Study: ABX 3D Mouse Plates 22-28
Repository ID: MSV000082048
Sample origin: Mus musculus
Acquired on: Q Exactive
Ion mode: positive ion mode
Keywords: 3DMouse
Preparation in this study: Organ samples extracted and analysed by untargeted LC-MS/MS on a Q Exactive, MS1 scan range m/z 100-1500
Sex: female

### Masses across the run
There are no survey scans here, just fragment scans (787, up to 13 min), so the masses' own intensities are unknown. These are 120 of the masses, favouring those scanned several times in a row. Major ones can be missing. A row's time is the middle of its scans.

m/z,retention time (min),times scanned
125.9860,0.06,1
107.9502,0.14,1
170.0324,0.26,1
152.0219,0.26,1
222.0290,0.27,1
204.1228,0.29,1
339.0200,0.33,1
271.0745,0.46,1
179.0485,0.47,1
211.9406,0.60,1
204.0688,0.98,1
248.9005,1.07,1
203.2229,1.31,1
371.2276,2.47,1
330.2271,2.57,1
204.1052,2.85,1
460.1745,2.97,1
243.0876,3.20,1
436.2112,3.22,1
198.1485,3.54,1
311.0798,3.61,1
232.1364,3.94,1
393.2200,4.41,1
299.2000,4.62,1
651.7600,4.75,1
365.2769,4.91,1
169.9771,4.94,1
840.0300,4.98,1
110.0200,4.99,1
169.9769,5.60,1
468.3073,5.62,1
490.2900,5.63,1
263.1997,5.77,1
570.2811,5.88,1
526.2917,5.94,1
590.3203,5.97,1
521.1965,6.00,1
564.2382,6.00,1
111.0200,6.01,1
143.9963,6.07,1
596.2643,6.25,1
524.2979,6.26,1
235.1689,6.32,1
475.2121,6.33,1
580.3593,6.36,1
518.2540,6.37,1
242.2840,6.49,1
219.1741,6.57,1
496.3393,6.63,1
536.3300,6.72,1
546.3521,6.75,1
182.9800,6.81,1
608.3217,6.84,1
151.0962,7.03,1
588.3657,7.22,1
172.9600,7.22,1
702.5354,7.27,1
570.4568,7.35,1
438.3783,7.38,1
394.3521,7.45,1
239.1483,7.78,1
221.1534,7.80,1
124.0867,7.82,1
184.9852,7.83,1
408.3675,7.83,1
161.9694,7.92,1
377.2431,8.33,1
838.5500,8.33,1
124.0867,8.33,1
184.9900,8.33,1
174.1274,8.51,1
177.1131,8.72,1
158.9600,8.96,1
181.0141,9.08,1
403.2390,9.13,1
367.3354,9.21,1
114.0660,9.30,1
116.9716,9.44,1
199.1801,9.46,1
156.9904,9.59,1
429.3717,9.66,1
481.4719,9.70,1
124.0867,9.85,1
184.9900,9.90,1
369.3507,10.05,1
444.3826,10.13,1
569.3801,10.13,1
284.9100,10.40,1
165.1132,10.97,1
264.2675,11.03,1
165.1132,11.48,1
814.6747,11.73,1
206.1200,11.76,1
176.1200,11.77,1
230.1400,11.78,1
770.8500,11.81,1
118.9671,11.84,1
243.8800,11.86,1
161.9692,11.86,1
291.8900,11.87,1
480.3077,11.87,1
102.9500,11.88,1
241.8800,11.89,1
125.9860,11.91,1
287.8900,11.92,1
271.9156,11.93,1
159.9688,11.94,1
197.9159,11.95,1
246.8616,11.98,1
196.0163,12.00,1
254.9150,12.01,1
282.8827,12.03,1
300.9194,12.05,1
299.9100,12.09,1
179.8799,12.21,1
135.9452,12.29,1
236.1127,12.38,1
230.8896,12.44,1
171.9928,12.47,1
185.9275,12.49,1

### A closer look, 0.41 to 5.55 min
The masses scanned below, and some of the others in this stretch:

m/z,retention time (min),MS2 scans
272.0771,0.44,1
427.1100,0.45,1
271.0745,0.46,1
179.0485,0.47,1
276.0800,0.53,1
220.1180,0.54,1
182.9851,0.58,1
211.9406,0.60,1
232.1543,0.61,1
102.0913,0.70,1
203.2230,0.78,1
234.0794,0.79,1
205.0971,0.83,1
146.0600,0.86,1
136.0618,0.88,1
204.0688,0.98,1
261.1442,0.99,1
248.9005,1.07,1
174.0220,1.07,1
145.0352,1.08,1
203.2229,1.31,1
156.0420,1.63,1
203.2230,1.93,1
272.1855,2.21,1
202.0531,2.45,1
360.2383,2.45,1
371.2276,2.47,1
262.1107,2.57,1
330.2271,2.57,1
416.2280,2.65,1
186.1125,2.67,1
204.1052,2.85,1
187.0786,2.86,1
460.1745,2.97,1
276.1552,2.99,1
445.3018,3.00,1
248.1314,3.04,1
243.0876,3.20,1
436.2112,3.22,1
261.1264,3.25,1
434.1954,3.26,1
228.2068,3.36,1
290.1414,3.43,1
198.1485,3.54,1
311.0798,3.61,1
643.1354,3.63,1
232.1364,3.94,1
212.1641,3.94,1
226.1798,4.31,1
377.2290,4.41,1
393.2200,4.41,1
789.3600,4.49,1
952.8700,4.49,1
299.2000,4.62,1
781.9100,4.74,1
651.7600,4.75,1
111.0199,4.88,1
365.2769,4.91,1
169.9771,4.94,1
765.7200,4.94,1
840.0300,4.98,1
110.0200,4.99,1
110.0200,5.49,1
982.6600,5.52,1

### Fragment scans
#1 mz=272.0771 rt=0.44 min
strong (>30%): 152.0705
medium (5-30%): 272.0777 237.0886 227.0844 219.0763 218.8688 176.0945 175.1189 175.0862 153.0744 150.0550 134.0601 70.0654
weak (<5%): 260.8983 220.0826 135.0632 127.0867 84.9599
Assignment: Ion formula probably C11H15N2O4S+. What was isolated is the M+1 isotope of that ion.

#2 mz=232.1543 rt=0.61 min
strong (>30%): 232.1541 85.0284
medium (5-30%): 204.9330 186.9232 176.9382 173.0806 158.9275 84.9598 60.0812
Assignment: [M+H]+ of CAR 4:0, C11H21NO4 (rule-based lipid annotation). The spectrum gives chain length, not branching or attachment site.
Peak assignments:
  m/z 60.0812 C3H10N+
  m/z 85.0284 C4H5O2+
  m/z 173.0806 C8H13O4+ loss of C3H9N
  m/z 232.1541 precursor

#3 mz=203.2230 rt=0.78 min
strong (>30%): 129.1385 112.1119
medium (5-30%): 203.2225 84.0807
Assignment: [M+H]+ of Spermine (C10H26N4); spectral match. NCCCNCCCCNCCCN.
Peak assignments:
  m/z 84.0807 C5H10N+
  m/z 129.1385 C7H17N2+ (piece *CCCCNCCCN)
  m/z 203.2225 precursor

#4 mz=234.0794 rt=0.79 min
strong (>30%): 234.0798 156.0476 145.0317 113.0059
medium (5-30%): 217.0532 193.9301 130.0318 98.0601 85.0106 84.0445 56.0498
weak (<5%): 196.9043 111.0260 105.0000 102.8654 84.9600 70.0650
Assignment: The ion is C9H16NO4S+. Class: Carboxylic acids and derivatives.
Peak assignments:
  m/z 56.0498 C3H6N+
  m/z 84.0445 C4H6NO+
  m/z 85.0106 C4H5S+
  m/z 98.0601 C5H8NO+
  m/z 111.0260 C6H7S+
  m/z 113.0059 C5H5OS+
  m/z 130.0318 C5H8NOS+
  m/z 145.0317 C6H9O2S+ loss of C3H7NO2
  m/z 156.0476 C7H10NOS+ loss of C2H6O3
  m/z 217.0532 C9H13O4S+ loss of NH3
  m/z 234.0798 precursor

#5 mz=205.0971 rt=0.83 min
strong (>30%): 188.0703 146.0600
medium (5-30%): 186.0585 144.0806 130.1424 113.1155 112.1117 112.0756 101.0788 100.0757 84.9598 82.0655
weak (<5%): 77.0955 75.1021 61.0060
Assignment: Likely formula C11H12N2O2 ([M+H]+, ion C11H13N2O2+).
Peak assignments:
  m/z 82.0655 C5H8N+
  m/z 100.0757 C5H10NO+
  m/z 112.0756 C6H10NO+ loss of C5H3NO
  m/z 144.0806 C10H10N+ loss of CH3NO2
  m/z 146.0600 C9H8NO+ loss of C2H5NO
  m/z 188.0703 C11H10NO2+ loss of NH3
Possible structures for C11H12N2O2 [M+H]+ (probability):
  Tryptophan, NC(Cc1c[nH]c2ccccc12)C(=O)O 0.15
  2-(1H-indol-3-ylmethylamino)acetic acid, O=C(O)CNCc1c[nH]c2ccccc12 0.09
  none of these 0.76

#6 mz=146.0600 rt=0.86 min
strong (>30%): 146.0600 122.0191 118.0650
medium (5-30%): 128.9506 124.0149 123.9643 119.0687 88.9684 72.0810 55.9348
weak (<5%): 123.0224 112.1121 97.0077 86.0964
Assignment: The ion is C9H8NO+.
Peak assignments:
  m/z 118.0650 C8H8N+ loss of CO
  m/z 146.0600 precursor

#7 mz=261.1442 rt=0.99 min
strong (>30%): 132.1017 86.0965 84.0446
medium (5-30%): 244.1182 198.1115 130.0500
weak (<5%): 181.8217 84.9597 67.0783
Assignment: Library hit: gamma-Glutamylleucine; C11H20N2O5; [M+H]+; CC(C)CC(N=C(O)CCC(N)C(=O)O)C(=O)O. Isomers are not excluded. Compound class: Organic acids and derivatives / Carboxylic acids and derivatives.
Peak assignments:
  m/z 84.0446 C4H6NO+
  m/z 86.0965 C5H12N+
  m/z 130.0500 C5H8NO3+
  m/z 132.1017 C6H14NO2+
  m/z 198.1115 C10H16NO3+ loss of CH5NO2
  m/z 244.1182 C11H18NO5+ loss of NH3

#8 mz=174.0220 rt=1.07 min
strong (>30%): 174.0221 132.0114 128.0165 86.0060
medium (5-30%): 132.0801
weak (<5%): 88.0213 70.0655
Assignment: Likely formula C6H7NO3S ([M+H]+, ion C6H8NO3S+).
Peak assignments:
  m/z 70.0655 C4H8N+
  m/z 86.0060 C3H4NS+ loss of C3H4O3
  m/z 128.0165 C5H6NOS+ loss of CH2O2
  m/z 132.0114 C4H6NO2S+ loss of C2H2O
  m/z 174.0221 precursor
Possible structures for C6H7NO3S [M+H]+ (probability):
  CC(=O)C1=NC(C(=O)O)CS1 (in silico) 0.21
  7-oxo-4-thia-1-azabicyclo[3.2.0]heptane-2-carboxylic acid, O=C(O)C1CSC2CC(=O)N21 0.07
  none of these 0.72

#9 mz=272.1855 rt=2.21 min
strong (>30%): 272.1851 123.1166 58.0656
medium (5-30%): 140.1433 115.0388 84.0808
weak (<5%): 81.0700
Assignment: Likely formula C14H25NO4 ([M+H]+, ion C14H26NO4+). Class: Fatty Acyls.
Peak assignments:
  m/z 58.0656 C3H8N+
  m/z 81.0700 C6H9+
  m/z 84.0808 C5H10N+
  m/z 115.0388 C5H7O3+
  m/z 123.1166 C9H15+
  m/z 140.1433 C9H18N+
  m/z 272.1851 precursor
Possible structures for C14H25NO4 [M+H]+ (probability):
  COC(=O)CCC(=O)OC1CC(C)(C)NC(C)(C)C1 0.25
  CC1(C)CC(OC(=O)CCCC(=O)O)CC(C)(C)N1 0.23
  CC(CC(=O)OC1CC(C)(C)NC(C)(C)C1)C(=O)O 0.04
  none of these 0.48

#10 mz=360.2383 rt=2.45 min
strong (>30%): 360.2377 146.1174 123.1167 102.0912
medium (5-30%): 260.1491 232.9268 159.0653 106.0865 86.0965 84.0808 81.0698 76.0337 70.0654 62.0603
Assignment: Likely formula C18H33NO6 ([M+H]+, ion C18H34NO6+).
Peak assignments:
  m/z 62.0603 C2H8NO+
  m/z 70.0654 C4H8N+
  m/z 81.0698 C6H9+
  m/z 84.0808 C5H10N+
  m/z 86.0965 C5H12N+
  m/z 102.0912 C5H12NO+
  m/z 106.0865 C4H12NO2+
  m/z 123.1167 C9H15+
  m/z 146.1174 C7H16NO2+
  m/z 159.0653 C7H11O4+
  m/z 260.1491 C12H22NO5+
  m/z 360.2377 precursor
Possible structures for C18H33NO6 [M+H]+ (probability):
  COC(=O)CCC(=O)OC1CC(C)(C)N(OCC(C)(C)O)C(C)(C)C1 0.04
  CC(C)(O)CON1C(C)(C)CC(OC(=O)CCCC(=O)O)CC1(C)C 0.03
  CC1(C)CC(O)CC(C)(C)N1CCOCCOC(=O)CCCC(=O)O (in silico) 0.03
  none of these 0.90

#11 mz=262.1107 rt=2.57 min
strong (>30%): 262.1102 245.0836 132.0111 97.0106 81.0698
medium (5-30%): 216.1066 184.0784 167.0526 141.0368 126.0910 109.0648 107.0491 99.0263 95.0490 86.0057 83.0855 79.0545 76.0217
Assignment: Likely formula C11H19NO4S ([M+H]+, ion C11H20NO4S+). Class: Carboxylic acids and derivatives.
Peak assignments:
  m/z 76.0217 C2H6NS+
  m/z 79.0545 C6H7+
  m/z 81.0698 C6H9+
  m/z 83.0855 C6H11+
  m/z 86.0057 C3H4NS+
  m/z 95.0490 C6H7O+
  m/z 97.0106 C5H5S+
  m/z 99.0263 C5H7S+
  m/z 107.0491 C7H7O+
  m/z 109.0648 C7H9O+
  m/z 126.0910 C7H12NO+
  m/z 132.0111 C4H6NO2S+
  m/z 141.0368 C7H9OS+
  m/z 167.0526 C9H11OS+
  m/z 184.0784 C9H14NOS+ loss of C2H6O3
  m/z 245.0836 C11H17O4S+ loss of NH3
  m/z 262.1102 precursor
Possible structures for C11H19NO4S [M+H]+ (probability):
  COC(=O)CCCCCC1NC(C(=O)O)CS1 (in silico) 0.19
  none of these 0.81

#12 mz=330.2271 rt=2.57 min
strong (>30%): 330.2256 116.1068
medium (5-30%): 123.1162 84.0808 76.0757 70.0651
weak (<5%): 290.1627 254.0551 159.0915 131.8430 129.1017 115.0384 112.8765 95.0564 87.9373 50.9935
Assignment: Likely formula C17H31NO5 ([M+H]+, ion C17H32NO5+). Class: Fatty Acyls.
Peak assignments:
  m/z 70.0651 C4H8N+
  m/z 76.0757 C3H10NO+
  m/z 84.0808 C5H10N+
  m/z 115.0384 C5H7O3+
  m/z 116.1068 C6H14NO+
  m/z 123.1162 C9H15+
  m/z 330.2256 precursor
Possible structures for C17H31NO5 [M+H]+ (probability):
  COCCN1C(C)(C)CC(OC(=O)CCCC(=O)O)CC1(C)C (in silico) 0.09
  COCCN1C(C)(C)CC(OC(=O)CCC(=O)OC)CC1(C)C (in silico) 0.06
  none of these 0.85

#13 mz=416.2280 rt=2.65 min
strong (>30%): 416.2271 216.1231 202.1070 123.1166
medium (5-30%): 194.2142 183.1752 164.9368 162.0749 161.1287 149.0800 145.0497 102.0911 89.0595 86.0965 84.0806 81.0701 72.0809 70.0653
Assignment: Likely formula C20H33NO8 ([M+H]+, ion C20H34NO8+).
Peak assignments:
  m/z 70.0653 C4H8N+
  m/z 72.0809 C4H10N+
  m/z 81.0701 C6H9+
  m/z 84.0806 C5H10N+
  m/z 86.0965 C5H12N+
  m/z 89.0595 C4H9O2+
  m/z 102.0911 C5H12NO+
  m/z 123.1166 C9H15+
  m/z 145.0497 C6H9O4+
  m/z 149.0800 C6H13O4+
  m/z 202.1070 C9H16NO4+
  m/z 216.1231 C10H18NO4+
  m/z 416.2271 precursor
Possible structures for C20H33NO8 [M+H]+ (probability):
  COC(=O)CCC(=O)OC1CC(C)(C)N(CCOC(=O)CCC(=O)O)C(C)(C)C1 (in silico) 0.21
  none of these 0.79

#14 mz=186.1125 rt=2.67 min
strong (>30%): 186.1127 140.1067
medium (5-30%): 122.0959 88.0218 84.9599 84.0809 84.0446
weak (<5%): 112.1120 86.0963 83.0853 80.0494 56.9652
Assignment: Likely formula C9H15NO3 ([M+H]+, ion C9H16NO3+). Class: Carboxylic acids and derivatives.
Peak assignments:
  m/z 84.0446 C4H6NO+
  m/z 84.0809 C5H10N+
  m/z 122.0959 C8H12N+ loss of CH2O2 + H2O
  m/z 140.1067 C8H14NO+ loss of CH2O2
  m/z 186.1127 precursor

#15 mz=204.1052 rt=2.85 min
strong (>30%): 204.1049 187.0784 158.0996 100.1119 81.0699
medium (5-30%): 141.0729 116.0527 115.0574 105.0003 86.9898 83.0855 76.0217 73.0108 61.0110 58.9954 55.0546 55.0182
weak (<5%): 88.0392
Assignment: The ion is C9H18NO2S+. Class: Carboxylic acids and derivatives.
Peak assignments:
  m/z 55.0182 C3H3O+
  m/z 55.0546 C4H7+
  m/z 58.9954 C2H3S+
  m/z 61.0110 C2H5S+
  m/z 73.0108 C3H5S+
  m/z 76.0217 C2H6NS+
  m/z 81.0699 C6H9+
  m/z 83.0855 C6H11+
  m/z 86.9898 C3H3OS+
  m/z 100.1119 C6H14N+
  m/z 105.0003 C3H5O2S+ loss of C6H13N
  m/z 115.0574 C6H11S+ loss of C3H7NO2
  m/z 116.0527 C5H10NS+ loss of C4H8O2
  m/z 141.0729 C8H13S+ loss of CH5NO2
  m/z 158.0996 C8H16NS+ loss of CH2O2
  m/z 187.0784 C9H15O2S+ loss of NH3
  m/z 204.1049 precursor

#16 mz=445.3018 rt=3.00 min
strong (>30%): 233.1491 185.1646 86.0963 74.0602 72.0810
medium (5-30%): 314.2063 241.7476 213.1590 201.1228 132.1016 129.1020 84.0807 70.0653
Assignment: Likely formula C21H40N4O6 ([M+H]+, ion C21H41N4O6+).
Peak assignments:
  m/z 70.0653 C4H8N+
  m/z 72.0810 C4H10N+
  m/z 74.0602 C3H8NO+
  m/z 84.0807 C5H10N+
  m/z 86.0963 C5H12N+
  m/z 129.1020 C6H13N2O+
  m/z 132.1016 C6H14NO2+
  m/z 185.1646 C10H21N2O+
  m/z 201.1228 C9H17N2O3+
  m/z 213.1590 C11H21N2O2+
  m/z 233.1491 C10H21N2O4+
  m/z 314.2063 C15H28N3O4+

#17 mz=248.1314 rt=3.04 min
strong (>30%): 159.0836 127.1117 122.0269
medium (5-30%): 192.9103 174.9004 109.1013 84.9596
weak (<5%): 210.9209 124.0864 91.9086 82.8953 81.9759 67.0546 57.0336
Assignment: Likely formula C11H21NO3S ([M+H]+, ion C11H22NO3S+). Class: Carboxylic acids and derivatives.
Peak assignments:
  m/z 57.0336 C3H5O+
  m/z 67.0546 C5H7+
  m/z 109.1013 C8H13+
  m/z 122.0269 C3H8NO2S+
  m/z 127.1117 C8H15O+
  m/z 159.0836 C8H15OS+ loss of C3H7NO2
Possible structures for C11H21NO3S [M+H]+ (probability):
  CCCCCC(=O)CCSCC(N)C(=O)O (in silico) 0.10
  none of these 0.90

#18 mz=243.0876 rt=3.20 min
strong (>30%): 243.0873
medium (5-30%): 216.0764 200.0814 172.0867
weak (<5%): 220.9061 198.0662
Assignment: Best structure, with high confidence: lumichrome, Cc1cc2nc3[nH]c(=O)[nH]c(=O)c3nc2cc1C (C12H10N4O2, [M+H]+). Class: Pteridines and derivatives.
Peak assignments:
  m/z 172.0867 C10H10N3+ loss of C2HNO2
  m/z 198.0662 C11H8N3O+ loss of CH3NO
  m/z 200.0814 C11H10N3O+ loss of HNCO
  m/z 216.0764 C11H10N3O2+ loss of HCN
  m/z 243.0873 precursor
Possible structures for C12H10N4O2 [M+H]+ (probability):
  lumichrome, Cc1cc2nc3[nH]c(=O)[nH]c(=O)c3nc2cc1C 0.95
  none of these 0.05

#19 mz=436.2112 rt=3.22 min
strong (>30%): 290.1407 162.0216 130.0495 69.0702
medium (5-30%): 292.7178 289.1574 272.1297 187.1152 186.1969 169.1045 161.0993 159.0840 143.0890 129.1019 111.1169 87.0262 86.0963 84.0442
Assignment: Likely formula C18H33N3O7S ([M+H]+, ion C18H34N3O7S+). Class: Carboxylic acids and derivatives.
Peak assignments:
  m/z 69.0702 C5H9+
  m/z 84.0442 C4H6NO+
  m/z 86.0963 C5H12N+
  m/z 87.0262 C4H7S+
  m/z 111.1169 C8H15+
  m/z 129.1019 C6H13N2O+
  m/z 130.0495 C5H8NO3+
  m/z 143.0890 C8H15S+
  m/z 159.0840 C8H15OS+
  m/z 161.0993 C8H17OS+
  m/z 162.0216 C5H8NO3S+
  m/z 169.1045 C10H17S+
  m/z 186.1969 C10H24N3+
  m/z 187.1152 C10H19OS+
  m/z 289.1574 C13H25N2O3S+
  m/z 290.1407 C13H24NO4S+

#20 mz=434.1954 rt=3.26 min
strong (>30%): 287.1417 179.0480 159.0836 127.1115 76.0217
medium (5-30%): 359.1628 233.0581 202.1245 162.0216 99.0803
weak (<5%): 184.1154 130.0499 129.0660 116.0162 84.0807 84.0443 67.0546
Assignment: Likely formula C18H31N3O7S ([M+H]+, ion C18H32N3O7S+). Class: Carboxylic acids and derivatives.
Peak assignments:
  m/z 76.0217 C2H6NS+
  m/z 84.0443 C4H6NO+
  m/z 99.0803 C6H11O+
  m/z 127.1115 C8H15O+
  m/z 130.0499 C5H8NO3+
  m/z 159.0836 C8H15OS+
  m/z 162.0216 C5H8NO3S+
  m/z 184.1154 C10H18NS+
  m/z 287.1417 C13H23N2O3S+
  m/z 359.1628 C16H27N2O5S+ loss of C2H5NO2
Possible structures for C18H31N3O7S [M+H]+ (probability):
  CCCCCC(=O)CCSCC(NC(=O)CCC(N)C(=O)O)C(=O)NCC(=O)O (in silico) 0.21
  none of these 0.79

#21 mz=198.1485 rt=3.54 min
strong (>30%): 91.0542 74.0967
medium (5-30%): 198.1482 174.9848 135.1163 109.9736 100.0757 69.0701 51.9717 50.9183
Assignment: The ion is C11H20NO2+.
Peak assignments:
  m/z 69.0701 C5H9+
  m/z 74.0967 C4H12N+
  m/z 91.0542 C7H7+
  m/z 100.0757 C5H10NO+ loss of C6H10O
  m/z 135.1163 C10H15+ loss of CH5NO2
  m/z 198.1482 precursor

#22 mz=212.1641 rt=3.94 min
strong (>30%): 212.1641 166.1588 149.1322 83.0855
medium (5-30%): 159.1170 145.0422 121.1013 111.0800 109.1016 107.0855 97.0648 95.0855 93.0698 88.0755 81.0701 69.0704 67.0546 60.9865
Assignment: The ion is C12H22NO2+.
Peak assignments:
  m/z 67.0546 C5H7+
  m/z 69.0704 C5H9+
  m/z 81.0701 C6H9+
  m/z 83.0855 C6H11+
  m/z 88.0755 C4H10NO+
  m/z 93.0698 C7H9+
  m/z 95.0855 C7H11+
  m/z 97.0648 C6H9O+
  m/z 107.0855 C8H11+
  m/z 109.1016 C8H13+
  m/z 111.0800 C7H11O+
  m/z 121.1013 C9H13+ loss of C3H9NO2
  m/z 149.1322 C11H17+ loss of CH5NO2
  m/z 159.1170 C12H15+ loss of 2 H2O + NH3
  m/z 166.1588 C11H20N+ loss of CH2O2
  m/z 212.1641 precursor

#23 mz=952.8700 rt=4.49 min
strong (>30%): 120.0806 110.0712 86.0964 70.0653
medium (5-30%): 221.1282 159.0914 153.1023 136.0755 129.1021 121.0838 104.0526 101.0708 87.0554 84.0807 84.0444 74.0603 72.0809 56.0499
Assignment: By mass alone: 159.0914 C10H11N2+, 153.1023 C8H13N2O+, 136.0755 C8H10NO+, 129.1021 C6H13N2O+, 120.0806 C8H10N+, 110.0712 C5H8N3+, 101.0708 C4H9N2O+, 87.0554 C3H7N2O+, 86.0964 C5H12N+, 84.0807 C5H10N+, 84.0444 C4H6NO+, 74.0603 C3H8NO+, 72.0809 C4H10N+, 70.0653 C4H8N+, 56.0499 C3H6N+.

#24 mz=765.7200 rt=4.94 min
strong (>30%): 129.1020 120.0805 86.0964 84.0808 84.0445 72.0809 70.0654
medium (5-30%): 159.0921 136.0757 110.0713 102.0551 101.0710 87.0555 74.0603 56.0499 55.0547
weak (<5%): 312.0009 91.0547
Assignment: By mass alone: 159.0921 C10H11N2+, 136.0757 C8H10NO+, 129.1020 C6H13N2O+, 120.0805 C8H10N+, 110.0713 C5H8N3+, 102.0551 C4H8NO2+, 101.0710 C4H9N2O+, 87.0555 C3H7N2O+, 86.0964 C5H12N+, 84.0808 C5H10N+, 84.0445 C4H6NO+, 74.0603 C3H8NO+, 72.0809 C4H10N+, 70.0654 C4H8N+, 56.0499 C3H6N+, 55.0547 C4H7+.

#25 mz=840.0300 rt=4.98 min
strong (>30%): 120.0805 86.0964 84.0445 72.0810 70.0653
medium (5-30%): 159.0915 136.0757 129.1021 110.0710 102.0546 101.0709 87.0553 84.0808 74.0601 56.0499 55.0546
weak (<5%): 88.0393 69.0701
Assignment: By mass alone: 159.0915 C10H11N2+, 136.0757 C8H10NO+, 129.1021 C6H13N2O+, 120.0805 C8H10N+, 110.0710 C5H8N3+, 102.0546 C4H8NO2+, 101.0709 C4H9N2O+, 87.0553 C3H7N2O+, 86.0964 C5H12N+, 84.0808 C5H10N+, 84.0445 C4H6NO+, 74.0601 C3H8NO+, 72.0810 C4H10N+, 70.0653 C4H8N+, 56.0499 C3H6N+, 55.0546 C4H7+.

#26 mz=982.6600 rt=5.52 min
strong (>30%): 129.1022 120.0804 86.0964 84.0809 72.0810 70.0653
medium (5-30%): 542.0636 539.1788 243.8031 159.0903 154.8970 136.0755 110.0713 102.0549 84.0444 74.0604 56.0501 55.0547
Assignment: By mass alone: 136.0755 C8H10NO+, 129.1022 C6H13N2O+, 120.0804 C8H10N+, 110.0713 C5H8N3+, 102.0549 C4H8NO2+, 86.0964 C5H12N+, 84.0809 C5H10N+, 84.0444 C4H6NO+, 74.0604 C3H8NO+, 72.0810 C4H10N+, 70.0653 C4H8N+, 56.0501 C3H6N+, 55.0547 C4H7+.

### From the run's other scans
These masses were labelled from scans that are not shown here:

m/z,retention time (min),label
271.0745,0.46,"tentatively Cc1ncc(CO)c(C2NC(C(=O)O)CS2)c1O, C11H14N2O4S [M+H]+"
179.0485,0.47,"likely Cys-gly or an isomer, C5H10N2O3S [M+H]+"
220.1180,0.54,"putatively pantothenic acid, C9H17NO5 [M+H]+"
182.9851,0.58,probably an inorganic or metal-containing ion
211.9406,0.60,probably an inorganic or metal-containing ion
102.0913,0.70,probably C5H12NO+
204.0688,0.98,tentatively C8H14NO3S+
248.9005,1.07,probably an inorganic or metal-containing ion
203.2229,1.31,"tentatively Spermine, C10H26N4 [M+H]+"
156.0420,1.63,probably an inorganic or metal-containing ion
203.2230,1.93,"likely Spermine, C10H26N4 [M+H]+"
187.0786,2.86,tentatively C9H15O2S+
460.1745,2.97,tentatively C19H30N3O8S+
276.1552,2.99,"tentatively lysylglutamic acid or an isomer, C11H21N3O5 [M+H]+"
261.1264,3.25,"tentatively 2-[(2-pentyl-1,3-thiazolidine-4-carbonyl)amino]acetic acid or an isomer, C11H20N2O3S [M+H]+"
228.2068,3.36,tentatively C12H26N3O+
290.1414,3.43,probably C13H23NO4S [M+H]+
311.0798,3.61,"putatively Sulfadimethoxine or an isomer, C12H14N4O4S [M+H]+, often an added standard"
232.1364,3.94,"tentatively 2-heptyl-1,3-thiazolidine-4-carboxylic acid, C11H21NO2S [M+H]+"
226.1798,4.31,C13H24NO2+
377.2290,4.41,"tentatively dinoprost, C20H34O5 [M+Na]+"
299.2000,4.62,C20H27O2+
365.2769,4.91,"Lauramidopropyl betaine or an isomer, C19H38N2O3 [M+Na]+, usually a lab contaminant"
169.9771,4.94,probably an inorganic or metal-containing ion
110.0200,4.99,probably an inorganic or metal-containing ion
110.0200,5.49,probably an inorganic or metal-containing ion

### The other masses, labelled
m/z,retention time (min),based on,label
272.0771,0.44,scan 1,perhaps an isotope peak of C11H15N2O4S+
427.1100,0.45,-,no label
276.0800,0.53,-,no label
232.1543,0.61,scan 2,"CAR 4:0, C11H21NO4 [M+H]+"
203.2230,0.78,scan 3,"putatively Spermine, C10H26N4 [M+H]+"
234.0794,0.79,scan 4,C9H16NO4S+
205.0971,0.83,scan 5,probably C11H12N2O2 [M+H]+
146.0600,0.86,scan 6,C9H8NO+
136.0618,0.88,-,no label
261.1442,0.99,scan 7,"putatively gamma-Glutamylleucine or an isomer, C11H20N2O5 [M+H]+"
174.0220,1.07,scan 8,probably C6H7NO3S [M+H]+
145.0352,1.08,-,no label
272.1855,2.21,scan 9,probably C14H25NO4 [M+H]+
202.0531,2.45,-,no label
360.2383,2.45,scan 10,probably C18H33NO6 [M+H]+
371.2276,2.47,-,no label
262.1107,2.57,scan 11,probably C11H19NO4S [M+H]+
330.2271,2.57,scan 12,probably C17H31NO5 [M+H]+
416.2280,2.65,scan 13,probably C20H33NO8 [M+H]+
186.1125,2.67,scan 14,probably C9H15NO3 [M+H]+
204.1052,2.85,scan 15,C9H18NO2S+
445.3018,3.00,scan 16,probably C21H40N4O6 [M+H]+
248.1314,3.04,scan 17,probably C11H21NO3S [M+H]+
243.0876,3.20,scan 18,"lumichrome, C12H10N4O2 [M+H]+"
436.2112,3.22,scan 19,probably C18H33N3O7S [M+H]+
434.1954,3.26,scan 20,probably C18H31N3O7S [M+H]+
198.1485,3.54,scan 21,C11H20NO2+
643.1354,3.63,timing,"probably [2M+Na]+ of the molecule that gives 311.0798 (putatively Sulfadimethoxine or an isomer), often an added standard"
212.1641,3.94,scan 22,C12H22NO2+
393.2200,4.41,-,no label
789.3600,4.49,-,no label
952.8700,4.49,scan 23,no label
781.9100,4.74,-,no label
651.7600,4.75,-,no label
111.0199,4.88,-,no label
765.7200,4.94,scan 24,no label
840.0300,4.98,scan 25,no label
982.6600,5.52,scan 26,no label

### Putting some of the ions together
- At 3.61 min, 2 masses probably come from one molecule, putatively Sulfadimethoxine or an isomer (C12H14N4O4S), often an added standard: 311.0798 [M+H]+ and 643.1354 [2M+Na]+.